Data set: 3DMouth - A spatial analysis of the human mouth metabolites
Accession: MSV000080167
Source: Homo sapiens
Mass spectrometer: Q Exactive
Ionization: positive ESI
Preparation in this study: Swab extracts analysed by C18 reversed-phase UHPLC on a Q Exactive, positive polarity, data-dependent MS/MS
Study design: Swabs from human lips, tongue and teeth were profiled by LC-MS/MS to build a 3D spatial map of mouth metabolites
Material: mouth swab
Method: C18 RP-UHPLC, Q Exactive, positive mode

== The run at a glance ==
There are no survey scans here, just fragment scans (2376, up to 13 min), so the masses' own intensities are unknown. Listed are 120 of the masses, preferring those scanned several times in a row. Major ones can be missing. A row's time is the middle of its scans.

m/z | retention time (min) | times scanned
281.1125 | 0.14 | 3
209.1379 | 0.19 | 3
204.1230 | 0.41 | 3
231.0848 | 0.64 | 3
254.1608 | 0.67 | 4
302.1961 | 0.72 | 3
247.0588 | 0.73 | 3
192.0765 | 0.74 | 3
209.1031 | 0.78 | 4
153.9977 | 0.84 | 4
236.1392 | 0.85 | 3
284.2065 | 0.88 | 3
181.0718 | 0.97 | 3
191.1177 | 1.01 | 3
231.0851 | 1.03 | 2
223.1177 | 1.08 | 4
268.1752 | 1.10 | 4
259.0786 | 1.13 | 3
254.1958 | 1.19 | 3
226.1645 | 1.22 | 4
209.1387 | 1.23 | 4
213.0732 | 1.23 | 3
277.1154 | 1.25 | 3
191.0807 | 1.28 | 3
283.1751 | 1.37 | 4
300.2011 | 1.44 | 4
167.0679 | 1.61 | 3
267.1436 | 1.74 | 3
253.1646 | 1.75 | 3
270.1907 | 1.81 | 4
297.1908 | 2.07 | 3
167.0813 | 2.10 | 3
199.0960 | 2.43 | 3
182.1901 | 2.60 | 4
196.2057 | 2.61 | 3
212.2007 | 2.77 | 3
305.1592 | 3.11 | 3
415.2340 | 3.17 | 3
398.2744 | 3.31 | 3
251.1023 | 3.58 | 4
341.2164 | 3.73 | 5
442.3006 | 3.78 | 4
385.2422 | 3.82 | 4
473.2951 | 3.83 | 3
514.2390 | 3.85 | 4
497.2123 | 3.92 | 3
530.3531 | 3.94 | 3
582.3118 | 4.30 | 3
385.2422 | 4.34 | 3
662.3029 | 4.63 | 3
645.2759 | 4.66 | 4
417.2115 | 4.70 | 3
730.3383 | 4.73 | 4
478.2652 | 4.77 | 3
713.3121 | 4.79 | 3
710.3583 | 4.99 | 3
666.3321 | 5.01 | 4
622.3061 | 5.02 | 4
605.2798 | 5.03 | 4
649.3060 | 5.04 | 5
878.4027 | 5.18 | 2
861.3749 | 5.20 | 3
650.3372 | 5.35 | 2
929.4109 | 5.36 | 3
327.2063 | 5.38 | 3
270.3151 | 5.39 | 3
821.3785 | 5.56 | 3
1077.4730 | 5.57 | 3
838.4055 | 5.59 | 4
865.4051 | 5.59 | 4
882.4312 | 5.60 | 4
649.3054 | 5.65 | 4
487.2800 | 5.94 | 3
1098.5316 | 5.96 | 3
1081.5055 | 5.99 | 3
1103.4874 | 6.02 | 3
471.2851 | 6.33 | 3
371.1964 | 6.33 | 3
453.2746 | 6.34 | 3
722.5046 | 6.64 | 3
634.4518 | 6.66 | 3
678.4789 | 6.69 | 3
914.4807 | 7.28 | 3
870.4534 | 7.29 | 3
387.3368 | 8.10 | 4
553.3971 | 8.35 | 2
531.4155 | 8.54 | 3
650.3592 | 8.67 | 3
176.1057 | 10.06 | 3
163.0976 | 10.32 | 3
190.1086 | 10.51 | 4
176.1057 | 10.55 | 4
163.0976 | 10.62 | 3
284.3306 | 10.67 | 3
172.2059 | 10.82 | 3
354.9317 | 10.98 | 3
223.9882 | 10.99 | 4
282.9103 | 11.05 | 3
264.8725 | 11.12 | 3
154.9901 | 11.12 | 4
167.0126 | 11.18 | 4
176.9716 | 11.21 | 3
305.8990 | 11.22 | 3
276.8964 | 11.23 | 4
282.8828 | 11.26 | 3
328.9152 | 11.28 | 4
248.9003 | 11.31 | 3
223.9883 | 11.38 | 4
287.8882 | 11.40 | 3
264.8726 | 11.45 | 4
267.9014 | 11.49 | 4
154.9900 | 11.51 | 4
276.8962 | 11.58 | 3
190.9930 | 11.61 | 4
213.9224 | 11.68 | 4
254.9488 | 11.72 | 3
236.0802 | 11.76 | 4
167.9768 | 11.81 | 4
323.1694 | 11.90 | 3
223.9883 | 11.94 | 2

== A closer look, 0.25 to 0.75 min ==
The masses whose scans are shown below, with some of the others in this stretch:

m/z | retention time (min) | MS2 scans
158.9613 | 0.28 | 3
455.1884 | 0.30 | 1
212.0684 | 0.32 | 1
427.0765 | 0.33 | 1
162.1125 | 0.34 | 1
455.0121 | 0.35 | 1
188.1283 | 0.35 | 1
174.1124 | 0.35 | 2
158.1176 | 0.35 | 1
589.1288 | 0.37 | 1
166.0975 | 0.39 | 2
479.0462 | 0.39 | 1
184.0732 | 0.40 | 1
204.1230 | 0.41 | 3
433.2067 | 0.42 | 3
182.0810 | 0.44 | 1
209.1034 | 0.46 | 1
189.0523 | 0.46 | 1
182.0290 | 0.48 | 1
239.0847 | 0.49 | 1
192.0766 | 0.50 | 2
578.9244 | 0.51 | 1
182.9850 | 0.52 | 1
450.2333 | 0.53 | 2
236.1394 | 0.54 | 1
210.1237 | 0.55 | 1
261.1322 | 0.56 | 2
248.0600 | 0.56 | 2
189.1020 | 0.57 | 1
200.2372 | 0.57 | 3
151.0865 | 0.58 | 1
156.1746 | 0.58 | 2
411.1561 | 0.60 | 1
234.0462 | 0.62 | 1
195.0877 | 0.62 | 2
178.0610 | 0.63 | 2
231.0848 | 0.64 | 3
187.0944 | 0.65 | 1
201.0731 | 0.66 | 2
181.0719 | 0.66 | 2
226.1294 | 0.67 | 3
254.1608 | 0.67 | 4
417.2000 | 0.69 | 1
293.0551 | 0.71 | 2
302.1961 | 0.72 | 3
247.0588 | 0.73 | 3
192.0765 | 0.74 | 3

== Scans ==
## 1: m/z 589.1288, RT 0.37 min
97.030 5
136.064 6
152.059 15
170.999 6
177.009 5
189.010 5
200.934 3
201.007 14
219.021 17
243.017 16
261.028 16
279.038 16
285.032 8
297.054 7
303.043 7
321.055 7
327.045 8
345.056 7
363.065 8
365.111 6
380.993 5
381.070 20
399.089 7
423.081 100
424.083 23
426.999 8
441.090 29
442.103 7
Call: Formula candidates: C26H25N2O14+ 0.08.

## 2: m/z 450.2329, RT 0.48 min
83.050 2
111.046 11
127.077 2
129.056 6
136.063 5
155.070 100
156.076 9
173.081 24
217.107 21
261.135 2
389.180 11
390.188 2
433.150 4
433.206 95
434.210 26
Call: Likely 1,4,7,14,17,20-hexaoxacyclohexacosane-8,13,21,26-tetrone, O=C1CCCCC(=O)OCCOCCOC(=O)CCCCC(=O)OCCOCCO1 (C20H32O10, [M+NH4]+).
Structure candidates for C20H32O10 [M+NH4]+, most likely first:
1,4,7,14,17,20-hexaoxacyclohexacosane-8,13,21,26-tetrone, O=C1CCCCC(=O)OCCOCCOC(=O)CCCCC(=O)OCCOCCO1, p=0.74
none of these, p=0.26
Peak formulas, by exact mass:
433.206 = C20H33O10+
389.180 = C18H29O9+
217.107 = C10H17O5+
173.081 = C8H13O4+
129.056 = C6H9O3+
111.046 = C6H7O2+

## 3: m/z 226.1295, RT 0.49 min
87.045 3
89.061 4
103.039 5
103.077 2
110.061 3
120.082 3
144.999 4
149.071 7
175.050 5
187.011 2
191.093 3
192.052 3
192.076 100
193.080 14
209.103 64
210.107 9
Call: Ion formula probably C9H16N5O2+. Much of the strong signal is not assigned to this ion.

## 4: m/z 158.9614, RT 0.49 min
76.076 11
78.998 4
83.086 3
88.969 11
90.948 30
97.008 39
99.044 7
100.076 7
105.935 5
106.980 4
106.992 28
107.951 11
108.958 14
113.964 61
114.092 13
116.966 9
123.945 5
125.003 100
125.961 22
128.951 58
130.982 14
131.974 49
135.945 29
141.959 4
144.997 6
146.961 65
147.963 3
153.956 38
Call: Reads as salt cluster ion.

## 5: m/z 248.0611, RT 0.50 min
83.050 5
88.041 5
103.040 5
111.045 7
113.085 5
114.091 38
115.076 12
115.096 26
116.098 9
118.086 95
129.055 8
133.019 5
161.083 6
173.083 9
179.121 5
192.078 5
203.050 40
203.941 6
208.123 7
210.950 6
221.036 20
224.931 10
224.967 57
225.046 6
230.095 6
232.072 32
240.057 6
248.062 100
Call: By mass alone: 118.086 C5H12NO2+, 88.041 C3H6NO2+.

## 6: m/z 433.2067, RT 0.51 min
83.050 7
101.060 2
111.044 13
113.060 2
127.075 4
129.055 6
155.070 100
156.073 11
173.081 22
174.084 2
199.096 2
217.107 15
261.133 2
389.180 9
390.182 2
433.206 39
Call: [M+H]+ of C20H32O10; best candidate, uncertain: 1,4,7,14,17,20-hexaoxacyclohexacosane-8,13,21,26-tetrone, O=C1CCCCC(=O)OCCOCCOC(=O)CCCCC(=O)OCCOCCO1. Likely class: Carboxylic acids and derivatives.
Structure candidates for C20H32O10 [M+H]+, most likely first:
1,4,7,14,17,20-hexaoxacyclohexacosane-8,13,21,26-tetrone, O=C1CCCCC(=O)OCCOCCOC(=O)CCCCC(=O)OCCOCCO1, p=0.67
none of these, p=0.33
Peak formulas, by exact mass:
433.206 = C20H33O10+ (precursor)
389.180 = C18H29O9+
217.107 = C10H17O5+
173.081 = C8H13O4+
129.055 = C6H9O3+
127.075 = C7H11O2+
111.044 = C6H7O2+
83.050 = C5H7O+

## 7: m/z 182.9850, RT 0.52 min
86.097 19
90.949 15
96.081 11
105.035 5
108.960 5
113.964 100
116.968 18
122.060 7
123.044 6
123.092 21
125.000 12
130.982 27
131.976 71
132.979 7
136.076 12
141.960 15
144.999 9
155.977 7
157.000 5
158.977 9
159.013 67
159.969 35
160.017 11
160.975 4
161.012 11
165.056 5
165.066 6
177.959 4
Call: Reads as inorganic or metal-containing ion.

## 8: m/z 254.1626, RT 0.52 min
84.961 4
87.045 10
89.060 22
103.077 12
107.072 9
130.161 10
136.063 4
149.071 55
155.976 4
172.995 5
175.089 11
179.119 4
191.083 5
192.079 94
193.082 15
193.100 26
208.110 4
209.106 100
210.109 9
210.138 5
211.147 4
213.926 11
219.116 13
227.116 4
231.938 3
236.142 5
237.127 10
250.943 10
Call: Losses from the precursor: C2H7N to 209.106. By mass alone: 130.161 C8H20N+, 103.077 C5H11O2+, 89.060 C4H9O2+. Commonly read as 89.060 (polyethylene glycol unit), though other structures fit.

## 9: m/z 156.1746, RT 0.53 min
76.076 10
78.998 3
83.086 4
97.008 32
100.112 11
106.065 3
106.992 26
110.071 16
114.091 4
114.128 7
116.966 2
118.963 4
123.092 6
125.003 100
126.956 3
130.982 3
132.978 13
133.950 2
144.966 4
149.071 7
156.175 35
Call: Ion formula C10H22N+; adduct and structure open. Much of the strong signal is not assigned to this ion.

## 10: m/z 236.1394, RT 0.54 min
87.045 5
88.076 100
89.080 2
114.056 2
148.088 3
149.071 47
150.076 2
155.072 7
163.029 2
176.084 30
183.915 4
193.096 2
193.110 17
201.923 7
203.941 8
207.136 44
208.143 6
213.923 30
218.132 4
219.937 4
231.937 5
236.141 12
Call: C12H18N3O2+; most likely C12H17N3O2 as [M+H]+. No structure assigned. A better scan would help confirm this.
Structure candidates for C12H17N3O2 [M+H]+, most likely first:
N-(3-amino-4-methylphenyl)morpholine-4-carboxamide, Cc1ccc(NC(=O)N2CCOCC2)cc1N, p=0.21
N-(5-amino-2-methylphenyl)morpholine-4-carboxamide, Cc1ccc(N)cc1NC(=O)N1CCOCC1, p=0.04
none of these, p=0.75
Peak formulas, by exact mass:
236.141 = C12H18N3O2+ (precursor)
208.143 = C11H18N3O+
149.071 = C8H9N2O+
88.076 = C4H10NO+
87.045 = C4H7O2+

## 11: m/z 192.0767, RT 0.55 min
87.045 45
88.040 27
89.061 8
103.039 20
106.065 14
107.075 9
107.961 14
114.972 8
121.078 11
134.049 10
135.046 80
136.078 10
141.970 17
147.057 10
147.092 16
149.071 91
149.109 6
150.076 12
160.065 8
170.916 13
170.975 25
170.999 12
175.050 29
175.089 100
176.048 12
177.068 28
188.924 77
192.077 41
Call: C9H10N3O2+; most likely C9H9N3O2 as [M+H]+. No structure assigned.

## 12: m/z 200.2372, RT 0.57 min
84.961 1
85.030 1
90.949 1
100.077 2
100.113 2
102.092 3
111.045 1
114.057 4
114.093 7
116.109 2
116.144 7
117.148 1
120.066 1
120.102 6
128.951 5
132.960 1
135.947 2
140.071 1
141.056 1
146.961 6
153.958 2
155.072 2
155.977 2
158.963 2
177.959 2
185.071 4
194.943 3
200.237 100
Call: Ion formula probably C13H30N+.

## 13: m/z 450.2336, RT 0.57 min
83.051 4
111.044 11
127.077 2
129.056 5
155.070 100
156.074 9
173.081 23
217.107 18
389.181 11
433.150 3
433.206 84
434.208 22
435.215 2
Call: Likely 1,4,7,14,17,20-hexaoxacyclohexacosane-8,13,21,26-tetrone, O=C1CCCCC(=O)OCCOCCOC(=O)CCCCC(=O)OCCOCCO1 (C20H32O10, [M+NH4]+). Likely class: Carboxylic acids and derivatives.
Structure candidates for C20H32O10 [M+NH4]+, most likely first:
1,4,7,14,17,20-hexaoxacyclohexacosane-8,13,21,26-tetrone, O=C1CCCCC(=O)OCCOCCOC(=O)CCCCC(=O)OCCOCCO1, p=0.74
none of these, p=0.26
Peak formulas, by exact mass:
433.206 = C20H33O10+
389.181 = C18H29O9+
217.107 = C10H17O5+
173.081 = C8H13O4+
129.056 = C6H9O3+
111.044 = C6H7O2+
83.051 = C5H7O+

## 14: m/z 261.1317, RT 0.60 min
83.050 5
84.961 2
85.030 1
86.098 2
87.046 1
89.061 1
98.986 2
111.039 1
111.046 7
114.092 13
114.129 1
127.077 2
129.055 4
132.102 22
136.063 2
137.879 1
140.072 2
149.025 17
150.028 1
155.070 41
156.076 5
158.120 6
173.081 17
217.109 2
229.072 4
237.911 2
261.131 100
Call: Tentatively pentaethylene glycol, OCCOCCOCCOCCOCCO or a related isomer (C10H22O6, [M+Na]+). This ion alone may not settle the call.
Peak formulas, by exact mass:
261.131 = C10H22NaO6+ (precursor)
173.081 = C8H13O4+
129.055 = C6H9O3+
127.077 = C7H11O2+
111.046 = C6H7O2+
83.050 = C5H7O+

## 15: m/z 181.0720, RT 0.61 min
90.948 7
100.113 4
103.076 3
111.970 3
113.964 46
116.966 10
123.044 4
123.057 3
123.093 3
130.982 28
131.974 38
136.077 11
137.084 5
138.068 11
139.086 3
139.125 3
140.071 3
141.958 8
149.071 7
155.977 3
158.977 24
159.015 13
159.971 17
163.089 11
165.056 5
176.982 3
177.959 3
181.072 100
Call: C7H9N4O2+; most likely C7H8N4O2 as [M+H]+. No structure assigned. Much of the strong signal is not assigned to this ion.

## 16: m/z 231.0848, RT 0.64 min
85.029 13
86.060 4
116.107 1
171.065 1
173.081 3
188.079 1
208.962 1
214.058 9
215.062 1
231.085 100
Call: C9H12N4NaO2+; most likely C9H12N4O2 as [M+Na]+. No structure assigned. A better scan would help confirm this.
Peak formulas, by exact mass:
231.085 = C9H12N4NaO2+ (precursor)
214.058 = C9H9N3NaO2+
188.079 = C8H11N3NaO+
86.060 = C4H8NO+
85.029 = C4H5O2+

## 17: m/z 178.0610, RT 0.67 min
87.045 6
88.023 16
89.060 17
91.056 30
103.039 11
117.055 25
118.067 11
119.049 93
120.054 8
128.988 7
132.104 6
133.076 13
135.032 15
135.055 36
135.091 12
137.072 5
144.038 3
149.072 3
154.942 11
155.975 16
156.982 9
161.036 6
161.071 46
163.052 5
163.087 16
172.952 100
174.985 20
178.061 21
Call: Ion formula C8H8N3O2+; adduct and structure open.

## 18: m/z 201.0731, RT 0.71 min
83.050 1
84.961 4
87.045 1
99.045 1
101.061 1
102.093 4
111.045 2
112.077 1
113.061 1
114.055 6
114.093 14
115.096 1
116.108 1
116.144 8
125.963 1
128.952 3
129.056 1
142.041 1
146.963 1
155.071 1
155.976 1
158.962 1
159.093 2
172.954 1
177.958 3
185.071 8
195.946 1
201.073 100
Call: Ion formula probably C7H14NaO5+. The call may need more than this one scan.

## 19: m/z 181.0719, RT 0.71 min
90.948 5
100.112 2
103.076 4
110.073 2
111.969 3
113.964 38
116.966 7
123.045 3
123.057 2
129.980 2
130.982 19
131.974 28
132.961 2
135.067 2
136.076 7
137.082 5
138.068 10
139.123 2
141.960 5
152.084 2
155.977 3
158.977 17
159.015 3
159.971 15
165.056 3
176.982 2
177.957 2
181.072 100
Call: C7H9N4O2+; most likely C7H8N4O2 as [M+H]+. No structure assigned. Much of the strong signal is not assigned to this ion.

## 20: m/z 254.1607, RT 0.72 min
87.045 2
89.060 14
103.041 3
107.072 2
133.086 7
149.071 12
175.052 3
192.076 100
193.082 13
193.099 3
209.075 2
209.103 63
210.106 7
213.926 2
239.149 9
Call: Losses from the precursor: C2H7N to 209.103. By mass alone: 89.060 C4H9O2+.

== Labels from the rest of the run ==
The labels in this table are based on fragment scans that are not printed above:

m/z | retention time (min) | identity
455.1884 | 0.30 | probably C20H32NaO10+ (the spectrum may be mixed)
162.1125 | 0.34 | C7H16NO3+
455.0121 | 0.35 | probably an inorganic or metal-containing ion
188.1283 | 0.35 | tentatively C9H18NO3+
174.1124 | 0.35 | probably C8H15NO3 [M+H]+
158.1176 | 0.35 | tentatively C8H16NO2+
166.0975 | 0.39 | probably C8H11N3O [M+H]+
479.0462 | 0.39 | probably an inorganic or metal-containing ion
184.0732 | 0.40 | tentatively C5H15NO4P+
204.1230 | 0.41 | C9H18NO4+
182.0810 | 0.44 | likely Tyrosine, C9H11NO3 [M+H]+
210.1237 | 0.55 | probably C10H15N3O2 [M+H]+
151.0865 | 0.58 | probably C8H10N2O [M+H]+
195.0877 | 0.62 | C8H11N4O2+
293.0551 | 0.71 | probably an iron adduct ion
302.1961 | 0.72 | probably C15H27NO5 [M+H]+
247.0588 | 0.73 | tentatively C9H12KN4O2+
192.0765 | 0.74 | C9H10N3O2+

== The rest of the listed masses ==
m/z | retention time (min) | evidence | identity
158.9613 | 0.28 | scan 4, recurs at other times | probably a salt cluster ion (perhaps background, or a peak's tail)
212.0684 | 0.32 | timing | probably [M+K]+ of the molecule that gives 174.1124 (C8H15NO3)
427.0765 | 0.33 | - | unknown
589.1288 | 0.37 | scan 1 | unknown
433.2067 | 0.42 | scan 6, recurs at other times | tentatively 1,4,7,14,17,20-hexaoxacyclohexacosane-8,13,21,26-tetrone, C20H32O10 [M+H]+, usually a lab contaminant (perhaps background, or a peak's tail)
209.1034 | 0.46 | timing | probably [M+NH4]+ of the molecule that gives 192.0766 (C9H9N3O2)
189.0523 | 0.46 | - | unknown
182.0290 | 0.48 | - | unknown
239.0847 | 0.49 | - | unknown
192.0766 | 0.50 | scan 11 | probably C9H9N3O2 [M+H]+
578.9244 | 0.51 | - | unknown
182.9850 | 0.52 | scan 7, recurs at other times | probably an inorganic or metal-containing ion (perhaps background, or a peak's tail)
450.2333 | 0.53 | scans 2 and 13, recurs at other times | likely 1,4,7,14,17,20-hexaoxacyclohexacosane-8,13,21,26-tetrone, C20H32O10 [M+NH4]+, usually a lab contaminant (perhaps background, or a peak's tail)
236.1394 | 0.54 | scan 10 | probably C12H17N3O2 [M+H]+
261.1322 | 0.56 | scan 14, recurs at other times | tentatively pentaethylene glycol or an isomer, C10H22O6 [M+Na]+, usually a lab contaminant (perhaps background, or a peak's tail)
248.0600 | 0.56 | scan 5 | unknown
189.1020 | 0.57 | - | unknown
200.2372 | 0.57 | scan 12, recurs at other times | tentatively C13H30N+ (perhaps background, or a peak's tail)
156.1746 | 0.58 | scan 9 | probably C10H22N+ (the spectrum may be mixed)
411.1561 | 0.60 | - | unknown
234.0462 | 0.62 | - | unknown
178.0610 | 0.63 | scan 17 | probably C8H8N3O2+
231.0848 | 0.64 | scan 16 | probably C9H12N4O2 [M+Na]+
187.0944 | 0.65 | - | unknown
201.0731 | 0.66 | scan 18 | tentatively C7H14NaO5+
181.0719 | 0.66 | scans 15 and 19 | probably C7H8N4O2 [M+H]+ (the spectrum may be mixed)
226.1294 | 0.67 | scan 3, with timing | probably [M+NH4]+ of the molecule that gives 231.0848 (C9H12N4O2)
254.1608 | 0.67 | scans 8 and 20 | unknown
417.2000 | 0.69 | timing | probably [2M+H]+ of the molecule that gives 231.0848 (C9H12N4O2)

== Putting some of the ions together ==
- At 0.35 min, 2 masses probably come from one molecule, C8H15NO3: 174.1124 [M+H]+ and 212.0684 [M+K]+.
- At 0.50 min, 2 masses probably come from one molecule, C9H9N3O2: 192.0766 [M+H]+ and 209.1034 [M+NH4]+.
- At 0.64 min, 3 masses probably come from one molecule, C9H12N4O2: 231.0848 [M+Na]+, 226.1294 [M+NH4]+ and 417.2000 [2M+H]+.